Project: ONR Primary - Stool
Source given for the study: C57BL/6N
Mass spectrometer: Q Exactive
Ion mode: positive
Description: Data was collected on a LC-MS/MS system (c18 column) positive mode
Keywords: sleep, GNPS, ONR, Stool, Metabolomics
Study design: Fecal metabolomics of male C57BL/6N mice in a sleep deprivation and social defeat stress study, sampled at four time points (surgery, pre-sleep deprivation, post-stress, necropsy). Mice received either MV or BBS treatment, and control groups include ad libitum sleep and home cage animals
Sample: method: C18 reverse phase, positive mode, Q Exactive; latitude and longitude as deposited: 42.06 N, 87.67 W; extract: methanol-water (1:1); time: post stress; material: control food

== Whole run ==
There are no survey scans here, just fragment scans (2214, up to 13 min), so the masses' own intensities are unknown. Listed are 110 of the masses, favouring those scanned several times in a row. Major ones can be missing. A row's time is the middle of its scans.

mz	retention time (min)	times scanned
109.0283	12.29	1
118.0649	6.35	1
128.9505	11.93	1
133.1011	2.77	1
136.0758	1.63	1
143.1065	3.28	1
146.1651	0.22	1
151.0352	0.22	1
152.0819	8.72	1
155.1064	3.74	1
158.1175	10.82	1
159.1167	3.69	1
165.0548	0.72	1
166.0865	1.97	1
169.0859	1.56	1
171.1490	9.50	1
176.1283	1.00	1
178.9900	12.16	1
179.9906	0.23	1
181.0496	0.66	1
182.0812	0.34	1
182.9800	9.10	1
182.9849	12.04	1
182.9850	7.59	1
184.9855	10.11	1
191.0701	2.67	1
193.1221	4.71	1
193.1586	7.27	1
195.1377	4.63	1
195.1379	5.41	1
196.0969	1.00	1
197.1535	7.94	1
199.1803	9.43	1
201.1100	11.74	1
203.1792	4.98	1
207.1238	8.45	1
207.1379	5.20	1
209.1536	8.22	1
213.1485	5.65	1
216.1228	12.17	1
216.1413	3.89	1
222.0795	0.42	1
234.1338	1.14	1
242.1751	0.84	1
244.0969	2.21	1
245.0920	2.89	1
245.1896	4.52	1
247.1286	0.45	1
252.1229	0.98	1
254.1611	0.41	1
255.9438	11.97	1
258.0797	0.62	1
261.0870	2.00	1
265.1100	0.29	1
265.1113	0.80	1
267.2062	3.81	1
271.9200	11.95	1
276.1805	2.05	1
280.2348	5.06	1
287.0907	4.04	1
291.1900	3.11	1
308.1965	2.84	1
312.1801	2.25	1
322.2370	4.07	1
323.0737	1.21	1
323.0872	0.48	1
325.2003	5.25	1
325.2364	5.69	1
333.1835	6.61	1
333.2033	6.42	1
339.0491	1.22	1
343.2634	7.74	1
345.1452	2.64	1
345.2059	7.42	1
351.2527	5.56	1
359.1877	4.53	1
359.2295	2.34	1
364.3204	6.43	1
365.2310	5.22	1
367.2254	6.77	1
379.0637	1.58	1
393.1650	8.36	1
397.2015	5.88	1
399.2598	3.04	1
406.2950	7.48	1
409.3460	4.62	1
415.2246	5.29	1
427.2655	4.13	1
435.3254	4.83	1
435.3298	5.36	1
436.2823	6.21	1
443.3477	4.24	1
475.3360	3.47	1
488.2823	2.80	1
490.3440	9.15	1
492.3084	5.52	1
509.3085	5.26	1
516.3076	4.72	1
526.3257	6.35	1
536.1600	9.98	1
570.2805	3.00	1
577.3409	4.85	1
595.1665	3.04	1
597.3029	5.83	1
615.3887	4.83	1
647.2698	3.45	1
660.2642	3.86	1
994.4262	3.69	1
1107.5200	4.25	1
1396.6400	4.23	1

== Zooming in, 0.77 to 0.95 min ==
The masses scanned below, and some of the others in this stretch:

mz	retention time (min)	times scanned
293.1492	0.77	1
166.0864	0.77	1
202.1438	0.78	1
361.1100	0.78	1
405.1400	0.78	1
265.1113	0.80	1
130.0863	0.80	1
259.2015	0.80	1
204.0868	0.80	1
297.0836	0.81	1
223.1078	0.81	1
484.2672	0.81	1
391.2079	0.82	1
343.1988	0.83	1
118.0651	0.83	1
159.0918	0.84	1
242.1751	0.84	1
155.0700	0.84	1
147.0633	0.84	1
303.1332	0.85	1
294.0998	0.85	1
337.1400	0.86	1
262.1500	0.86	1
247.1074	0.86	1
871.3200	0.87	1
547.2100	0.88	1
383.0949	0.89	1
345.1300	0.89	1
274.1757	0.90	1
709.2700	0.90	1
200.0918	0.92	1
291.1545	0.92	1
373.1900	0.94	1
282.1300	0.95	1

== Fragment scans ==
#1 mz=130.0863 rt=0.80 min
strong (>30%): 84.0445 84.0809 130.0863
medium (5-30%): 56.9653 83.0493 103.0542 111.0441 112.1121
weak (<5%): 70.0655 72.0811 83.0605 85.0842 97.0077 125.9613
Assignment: Likely formula C6H11NO2 ([M+H]+, ion C6H12NO2+). Estimated probability 0.96.
Ranked candidates for C6H11NO2 [M+H]+:
- Pipecolic acid, O=C(O)C1CCCCN1 (7%)
- 2-imino-3-methylpentanoic acid, CCC(C)C(=N)C(=O)O (6%)
- 2-iminohexanoic acid, CCCCC(=N)C(=O)O (5%)
- something else (82%)
Fragment ions:
- 70.0655 C4H8N+ loss of C2H4O2
- 72.0811 C4H10N+ loss of C2H2O2
- 83.0493 C5H7O+ loss of CH5NO
- 84.0445 C4H6NO+ loss of C2H6O
- 84.0809 C5H10N+ loss of CH2O2
- 130.0863 C6H12NO2+ (precursor)

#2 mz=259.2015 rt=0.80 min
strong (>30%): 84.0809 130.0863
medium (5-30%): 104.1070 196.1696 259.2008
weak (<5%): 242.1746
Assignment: Likely formula C13H26N2O3 ([M+H]+, ion C13H27N2O3+). Estimated probability 0.98. Likely class: Carboxylic acids and derivatives.
Fragment ions:
- 84.0809 C5H10N+
- 104.1070 C5H14NO+
- 130.0863 C6H12NO2+
- 196.1696 C12H22NO+ loss of CH5NO2
- 242.1746 C13H24NO3+ loss of NH3
- 259.2008 C13H27N2O3+ (precursor)

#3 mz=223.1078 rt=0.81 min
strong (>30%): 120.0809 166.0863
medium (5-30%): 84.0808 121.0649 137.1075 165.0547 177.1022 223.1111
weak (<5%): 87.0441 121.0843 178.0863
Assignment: Level 3: C11H14N2O3 | [M+H]+ | Glycyl-L-phenylalanine or isomer | NCC(=O)NC(Cc1ccccc1)C(=O)O. (Carboxylic acids and derivatives).
Fragment ions:
- 84.0808 C5H10N+
- 87.0441 C4H7O2+
- 120.0809 C8H10N+
- 121.0649 C8H9O+
- 165.0547 C9H9O3+ loss of C2H6N2
- 166.0863 C9H12NO2+ loss of C2H3NO
- 177.1022 C10H13N2O+ loss of CH2O2
- 178.0863 C10H12NO2+ loss of CH3NO

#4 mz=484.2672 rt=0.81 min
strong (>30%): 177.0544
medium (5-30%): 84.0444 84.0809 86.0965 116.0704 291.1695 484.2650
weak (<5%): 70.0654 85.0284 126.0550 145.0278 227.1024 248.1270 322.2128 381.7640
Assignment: Low-mass fragments fit 116.0704 C5H10NO2+, 86.0965 C5H12N+, 84.0809 C5H10N+, 84.0444 C4H6NO+.

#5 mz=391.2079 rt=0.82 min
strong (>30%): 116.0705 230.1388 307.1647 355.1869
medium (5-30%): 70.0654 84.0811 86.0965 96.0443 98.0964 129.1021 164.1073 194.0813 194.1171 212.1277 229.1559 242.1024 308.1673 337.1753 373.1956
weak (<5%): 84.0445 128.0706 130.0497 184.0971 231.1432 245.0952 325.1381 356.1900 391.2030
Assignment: Likely formula C17H30N2O8 ([M+H]+, ion C17H31N2O8+). Estimated probability 0.96. Likely class: Carboxylic acids and derivatives.
Ranked candidates for C17H30N2O8 [M+H]+:
- CC(C)CC(NCC(=O)C(O)C(O)C(O)CO)C(=O)N1CCCC1C(=O)O (in silico) (15%)
- something else (85%)
Fragment ions:
- 70.0654 C4H8N+
- 84.0445 C4H6NO+
- 84.0811 C5H10N+
- 86.0965 C5H12N+
- 96.0443 C5H6NO+
- 98.0964 C6H12N+
- 116.0705 C5H10NO2+
- 128.0706 C6H10NO2+
- 129.1021 C6H13N2O+
- 164.1073 C10H14NO+
- 184.0971 C9H14NO3+
- 194.0813 C10H12NO3+
- 194.1171 C11H16NO2+
- 212.1277 C11H18NO3+
- 230.1388 C11H20NO4+
- 242.1024 C11H16NO5+
- 307.1647 C16H23N2O4+
- 325.1381 C15H21N2O6+
- 337.1753 C17H25N2O5+ loss of 3 H2O
- 355.1869 C17H27N2O6+ loss of 2 H2O
- 373.1956 C17H29N2O7+ loss of H2O
- 391.2030 C17H31N2O8+ (precursor)

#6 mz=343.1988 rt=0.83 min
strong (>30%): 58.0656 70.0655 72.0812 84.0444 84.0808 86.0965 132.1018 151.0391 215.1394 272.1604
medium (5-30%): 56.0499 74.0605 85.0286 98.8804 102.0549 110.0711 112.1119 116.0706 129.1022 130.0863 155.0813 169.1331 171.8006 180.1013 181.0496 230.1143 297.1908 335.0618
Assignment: Ion formula probably C15H27N4O5+. A better scan would help confirm this. Estimated probability 0.68.
Ranked candidates for C15H26N4O5 [M+H]+:
- Leu-Asn-Pro, CC(C)CC(N)C(=O)NC(CC(N)=O)C(=O)N1CCCC1C(=O)O (12%)
- something else (88%)
Fragment ions:
- 56.0499 C3H6N+
- 58.0656 C3H8N+
- 70.0655 C4H8N+
- 72.0812 C4H10N+
- 74.0605 C3H8NO+
- 84.0444 C4H6NO+
- 84.0808 C5H10N+
- 85.0286 C4H5O2+
- 86.0965 C5H12N+
- 102.0549 C4H8NO2+
- 110.0711 C5H8N3+
- 112.1119 C7H14N+
- 116.0706 C5H10NO2+
- 129.1022 C6H13N2O+
- 130.0863 C6H12NO2+
- 132.1018 C6H14NO2+
- 151.0391 C8H7O3+
- 155.0813 C7H11N2O2+
- 169.1331 C9H17N2O+
- 180.1013 C10H14NO2+
- 181.0496 C9H9O4+
- 215.1394 C10H19N2O3+
- 230.1143 C9H16N3O4+
- 272.1604 C12H22N3O4+ loss of C3H5NO
- 297.1908 C14H25N4O3+ loss of CH2O2

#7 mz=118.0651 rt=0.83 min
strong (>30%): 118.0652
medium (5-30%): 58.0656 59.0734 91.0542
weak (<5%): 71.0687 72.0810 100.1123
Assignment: Ion formula C8H8N+; adduct and structure open. A better scan would help confirm this.

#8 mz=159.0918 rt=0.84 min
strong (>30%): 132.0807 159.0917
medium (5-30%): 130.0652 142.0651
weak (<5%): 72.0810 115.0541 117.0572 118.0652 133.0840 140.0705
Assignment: Likely formula C10H10N2 ([M+H]+, ion C10H11N2+). Estimated probability 0.81.
Ranked candidates for C10H10N2 [M+H]+:
- 1,2,3,4-tetrahydropyrrolo[2,3-b]indole, c1ccc2c3c([nH]c2c1)NCC3 (15%)
- something else (85%)
Fragment ions:
- 115.0541 C9H7+ loss of CH4N2
- 130.0652 C9H8N+ loss of CH3N
- 132.0807 C9H10N+ loss of HCN
- 142.0651 C10H8N+ loss of NH3
- 159.0917 C10H11N2+ (precursor)

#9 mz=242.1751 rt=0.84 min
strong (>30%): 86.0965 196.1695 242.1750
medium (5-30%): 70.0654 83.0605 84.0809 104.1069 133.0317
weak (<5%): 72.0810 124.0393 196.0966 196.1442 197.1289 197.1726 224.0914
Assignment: Appears at about the same time as scan 2, and together they fit one molecule, C13H26N2O3, as [M+H]+ there and [M+H-NH3]+ here. The ion is then C13H24NO3+.
Fragment ions:
- 70.0654 C4H8N+
- 84.0809 C5H10N+
- 86.0965 C5H12N+
- 104.1069 C5H14NO+
- 196.1695 C12H22NO+ loss of CH2O2
- 242.1750 C13H24NO3+ (precursor)

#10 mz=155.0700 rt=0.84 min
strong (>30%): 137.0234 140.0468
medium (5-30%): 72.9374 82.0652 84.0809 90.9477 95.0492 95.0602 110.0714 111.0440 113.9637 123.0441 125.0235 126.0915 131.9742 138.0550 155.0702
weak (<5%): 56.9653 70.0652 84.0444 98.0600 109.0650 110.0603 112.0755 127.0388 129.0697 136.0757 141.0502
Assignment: Likely formula C8H10O3 ([M+H]+, ion C8H11O3+).

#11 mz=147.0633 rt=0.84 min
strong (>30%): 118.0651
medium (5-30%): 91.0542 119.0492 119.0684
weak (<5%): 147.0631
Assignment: Unknown.

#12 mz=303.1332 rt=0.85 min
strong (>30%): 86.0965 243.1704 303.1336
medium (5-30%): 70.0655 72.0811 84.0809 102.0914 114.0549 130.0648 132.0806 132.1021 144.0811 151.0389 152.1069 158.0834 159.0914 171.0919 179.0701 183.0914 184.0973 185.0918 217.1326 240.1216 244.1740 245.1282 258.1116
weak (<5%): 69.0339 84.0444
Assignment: Precursor loses C5H8O4 to 171.0919. Low-mass fragments fit 171.0919 C11H11N2+, 159.0914 C10H11N2+, 152.1069 C9H14NO+, 144.0811 C10H10N+, 132.1021 C6H14NO2+, 132.0806 C9H10N+, 130.0648 C9H8N+, 114.0549 C5H8NO2+, 102.0914 C5H12NO+, 86.0965 C5H12N+, 84.0809 C5H10N+, 72.0811 C4H10N+, 70.0655 C4H8N+. Commonly read as 130.0648 (indole methylene), 86.0965 (leucine or isoleucine immonium), 84.0809 (lysine or pipecolate immonium), though other structures fit.

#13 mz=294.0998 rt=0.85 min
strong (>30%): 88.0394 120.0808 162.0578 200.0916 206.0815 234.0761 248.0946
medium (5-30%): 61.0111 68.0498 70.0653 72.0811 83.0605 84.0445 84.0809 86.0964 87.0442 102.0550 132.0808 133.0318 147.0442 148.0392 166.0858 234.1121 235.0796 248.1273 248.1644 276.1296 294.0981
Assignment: Precursor loses CH2O2 to 248.0946, C5H8O4 to 162.0578. Low-mass fragments fit 132.0808 C9H10N+, 120.0808 C8H10N+, 102.0550 C4H8NO2+, 88.0394 C3H6NO2+, 87.0442 C4H7O2+, 86.0964 C5H12N+, 84.0809 C5H10N+, 84.0445 C4H6NO+, 83.0605 C4H7N2+, 72.0811 C4H10N+, 70.0653 C4H8N+, 68.0498 C4H6N+. Commonly read as 120.0808 (phenylalanine immonium), though other structures fit.

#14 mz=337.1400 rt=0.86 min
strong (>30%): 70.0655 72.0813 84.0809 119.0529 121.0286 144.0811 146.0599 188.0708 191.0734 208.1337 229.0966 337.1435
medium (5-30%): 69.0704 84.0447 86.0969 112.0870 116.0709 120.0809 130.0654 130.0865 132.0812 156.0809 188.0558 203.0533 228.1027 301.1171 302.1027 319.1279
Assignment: Precursor loses H2O + NH3 to 302.1027. Candidate ion formulas, none certain: C16H21N2O6+, score 0.58. The first would be C16H20N2O6 as [M+H]+. Assuming C16H21N2O6+: assigned product ions: 319.1279 C16H19N2O5+, 302.1027 C16H16NO5+, 301.1171 C16H17N2O4+, 229.0966 C13H13N2O2+, 228.1027 C14H14NO2+, 208.1337 C12H18NO2+, 188.0708 C11H10NO2+, 188.0558 C7H10NO5+, 156.0809 C11H10N+, 146.0599 C9H8NO+, 144.0811 C10H10N+, 132.0812 C9H10N+, 130.0865 C6H12NO2+, 130.0654 C9H8N+, 121.0286 C7H5O2+, 120.0809 C8H10N+, 116.0709 C5H10NO2+, 86.0969 C5H12N+, 84.0809 C5H10N+, 84.0447 C4H6NO+, 72.0813 C4H10N+, 70.0655 C4H8N+, 69.0704 C5H9+.

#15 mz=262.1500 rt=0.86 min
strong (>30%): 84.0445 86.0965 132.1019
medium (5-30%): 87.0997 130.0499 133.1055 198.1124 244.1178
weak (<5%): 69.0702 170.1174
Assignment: No annotation.

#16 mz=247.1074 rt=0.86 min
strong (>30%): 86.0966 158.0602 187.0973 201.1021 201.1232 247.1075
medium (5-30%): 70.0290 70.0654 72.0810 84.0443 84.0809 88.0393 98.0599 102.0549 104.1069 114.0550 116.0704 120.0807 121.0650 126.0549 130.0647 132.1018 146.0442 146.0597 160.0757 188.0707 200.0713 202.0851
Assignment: Likely formula C13H14N2O3 ([M+H]+, ion C13H15N2O3+). Estimated probability 0.89.
Fragment ions:
- 70.0290 C3H4NO+
- 70.0654 C4H8N+
- 72.0810 C4H10N+
- 84.0443 C4H6NO+
- 84.0809 C5H10N+
- 88.0393 C3H6NO2+
- 98.0599 C5H8NO+
- 102.0549 C4H8NO2+
- 114.0550 C5H8NO2+
- 116.0704 C5H10NO2+
- 120.0807 C8H10N+
- 121.0650 C8H9O+
- 126.0549 C6H8NO2+
- 130.0647 C9H8N+
- 146.0597 C9H8NO+
- 158.0602 C10H8NO+ loss of C3H7NO2
- 160.0757 C10H10NO+ loss of C3H5NO2
- 188.0707 C11H10NO2+ loss of C2H5NO
- 200.0713 C12H10NO2+ loss of CH5NO
- 201.1021 C12H13N2O+ loss of CH2O2
- 247.1075 C13H15N2O3+ (precursor)

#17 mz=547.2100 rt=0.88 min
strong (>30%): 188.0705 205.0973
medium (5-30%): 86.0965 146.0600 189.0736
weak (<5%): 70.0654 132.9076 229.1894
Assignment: Low-mass fragments fit 86.0965 C5H12N+. Candidate ion formulas, none certain: C27H35N2O8S+, score 0.17.

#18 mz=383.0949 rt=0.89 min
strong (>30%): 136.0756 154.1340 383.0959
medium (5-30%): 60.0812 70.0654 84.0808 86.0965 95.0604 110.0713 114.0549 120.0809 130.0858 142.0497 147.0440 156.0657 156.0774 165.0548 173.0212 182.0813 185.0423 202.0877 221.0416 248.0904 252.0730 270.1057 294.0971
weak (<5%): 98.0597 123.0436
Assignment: Precursor loses C6H10O5 to 221.0416. Low-mass fragments fit 156.0657 C7H10NO3+, 154.1340 C8H16N3+, 142.0497 C6H8NO3+, 136.0756 C8H10NO+, 120.0809 C8H10N+, 114.0549 C5H8NO2+, 110.0713 C5H8N3+, 95.0604 C5H7N2+, 86.0965 C5H12N+, 84.0808 C5H10N+, 70.0654 C4H8N+, 60.0812 C3H10N+. Commonly read as 136.0756 (tyrosine immonium), 120.0809 (phenylalanine immonium), 110.0713 (histidine immonium), though other structures fit. Candidate ion formulas, none certain: C14H19N6O3S2+, score 0.15.

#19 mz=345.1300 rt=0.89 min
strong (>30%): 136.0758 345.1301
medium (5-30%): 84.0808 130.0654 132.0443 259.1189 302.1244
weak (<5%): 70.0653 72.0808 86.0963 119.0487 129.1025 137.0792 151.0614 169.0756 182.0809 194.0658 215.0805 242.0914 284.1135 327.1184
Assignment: Precursor loses HNCO to 302.1244. Candidate ion formulas, none certain: C15H17N6O4+, score 0.55; C15H25N2O3S2+, score 0.22. The first would be C15H16N6O4 as [M+H]+. Assuming C15H17N6O4+: assigned ions: 327.1184 C15H15N6O3+, 302.1244 C14H16N5O3+, 284.1135 C14H14N5O2+, 259.1189 C13H15N4O2+, 136.0758 C8H10NO+, 132.0443 C8H6NO+, 130.0654 C9H8N+, 119.0487 C8H7O+, 86.0963 C5H12N+, 84.0808 C5H10N+, 72.0808 C4H10N+, 70.0653 C4H8N+.

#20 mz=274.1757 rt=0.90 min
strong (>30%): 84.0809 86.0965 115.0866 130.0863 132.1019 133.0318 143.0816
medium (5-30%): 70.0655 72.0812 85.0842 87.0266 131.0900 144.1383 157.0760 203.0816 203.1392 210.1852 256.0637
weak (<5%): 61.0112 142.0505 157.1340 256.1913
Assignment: Likely formula C12H23N3O4 ([M+H]+, ion C12H24N3O4+). Estimated probability 0.99.
Ranked candidates for C12H23N3O4 [M+H]+:
- Ala-Ala-Leu, CC(C)CC(NC(=O)C(C)NC(=O)C(C)N)C(=O)O (7%)
- Ala-Ala-Ile, CCC(C)C(NC(=O)C(C)NC(=O)C(C)N)C(=O)O (3%)
- something else (90%)
Fragment ions:
- 70.0655 C4H8N+
- 72.0812 C4H10N+
- 84.0809 C5H10N+
- 86.0965 C5H12N+
- 115.0866 C5H11N2O+
- 130.0863 C6H12NO2+
- 132.1019 C6H14NO2+
- 143.0816 C6H11N2O2+
- 144.1383 C8H18NO+
- 157.0760 C10H9N2+
- 157.1340 C8H17N2O+
- 203.1392 C9H19N2O3+ loss of C3H5NO

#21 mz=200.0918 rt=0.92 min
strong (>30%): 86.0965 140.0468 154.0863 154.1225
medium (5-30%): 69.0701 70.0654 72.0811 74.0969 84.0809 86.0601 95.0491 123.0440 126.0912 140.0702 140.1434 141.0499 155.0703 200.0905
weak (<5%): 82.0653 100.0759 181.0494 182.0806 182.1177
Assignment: Ion formula C9H14NO4+; adduct and structure open. Estimated probability 1.00.
Fragment ions:
- 69.0701 C5H9+
- 95.0491 C6H7O+
- 123.0440 C7H7O2+ loss of C2H7NO2
- 140.0468 C7H8O3+•
- 154.0863 C8H12NO2+ loss of CH2O2
- 155.0703 C8H11O3+ loss of CH3NO
- 200.0905 C9H14NO4+ (precursor)

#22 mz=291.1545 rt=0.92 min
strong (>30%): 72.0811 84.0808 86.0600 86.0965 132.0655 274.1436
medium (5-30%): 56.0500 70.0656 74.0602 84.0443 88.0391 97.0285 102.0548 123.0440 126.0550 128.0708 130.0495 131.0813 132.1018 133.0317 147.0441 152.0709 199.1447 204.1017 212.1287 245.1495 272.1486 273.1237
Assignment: Likely formula C12H22N2O6 ([M+H]+, ion C12H23N2O6+). Estimated probability 0.92. Likely class: Carboxylic acids and derivatives.
Fragment ions:
- 56.0500 C3H6N+
- 70.0656 C4H8N+
- 72.0811 C4H10N+
- 74.0602 C3H8NO+
- 84.0443 C4H6NO+
- 84.0808 C5H10N+
- 86.0600 C4H8NO+
- 86.0965 C5H12N+
- 88.0391 C3H6NO2+
- 97.0285 C5H5O2+
- 102.0548 C4H8NO2+
- 123.0440 C7H7O2+
- 126.0550 C6H8NO2+
- 128.0708 C6H10NO2+
- 130.0495 C5H8NO3+
- 131.0813 C5H11N2O2+
- 132.0655 C5H10NO3+
- 132.1018 C6H14NO2+
- 147.0441 C9H7O2+
- 152.0709 C8H10NO2+
- 199.1447 C10H19N2O2+ loss of C2H4O4
- 212.1287 C11H18NO3+ loss of CH5NO3
- 245.1495 C11H21N2O4+ loss of CH2O2

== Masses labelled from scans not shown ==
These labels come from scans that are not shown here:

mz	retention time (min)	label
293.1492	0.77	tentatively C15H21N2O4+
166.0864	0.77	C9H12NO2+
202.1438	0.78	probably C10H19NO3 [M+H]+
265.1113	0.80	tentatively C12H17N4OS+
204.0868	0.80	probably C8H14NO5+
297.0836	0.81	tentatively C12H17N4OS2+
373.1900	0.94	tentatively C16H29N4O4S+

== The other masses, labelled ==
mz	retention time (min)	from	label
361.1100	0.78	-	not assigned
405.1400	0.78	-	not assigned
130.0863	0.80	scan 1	probably C6H11NO2 [M+H]+
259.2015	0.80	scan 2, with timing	probably [M+NH4]+ of the molecule that gives 242.1751 (C13H23NO3)
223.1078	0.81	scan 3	tentatively Glycyl-L-phenylalanine or an isomer, C11H14N2O3 [M+H]+
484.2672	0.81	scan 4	not assigned
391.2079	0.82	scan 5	probably C17H30N2O8 [M+H]+
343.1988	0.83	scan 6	tentatively C15H27N4O5+
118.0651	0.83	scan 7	probably C8H8N+
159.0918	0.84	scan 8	probably C10H10N2 [M+H]+
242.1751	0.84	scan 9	probably C13H23NO3 [M+H]+
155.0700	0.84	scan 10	probably C8H10O3 [M+H]+
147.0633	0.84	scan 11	not assigned
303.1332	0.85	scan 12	not assigned
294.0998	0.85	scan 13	not assigned
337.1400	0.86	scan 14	not assigned
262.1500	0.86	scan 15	not assigned
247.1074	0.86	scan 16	probably C13H14N2O3 [M+H]+
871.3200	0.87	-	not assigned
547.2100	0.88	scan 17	not assigned
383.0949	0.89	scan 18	not assigned
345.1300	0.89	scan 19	not assigned
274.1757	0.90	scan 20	probably C12H23N3O4 [M+H]+
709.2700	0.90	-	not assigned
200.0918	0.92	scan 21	C9H14NO4+
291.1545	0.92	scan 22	probably C12H22N2O6 [M+H]+
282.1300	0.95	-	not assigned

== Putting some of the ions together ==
- At 0.84 min, 2 masses probably come from one molecule, C13H23NO3: 242.1751 [M+H]+ and 259.2015 [M+NH4]+.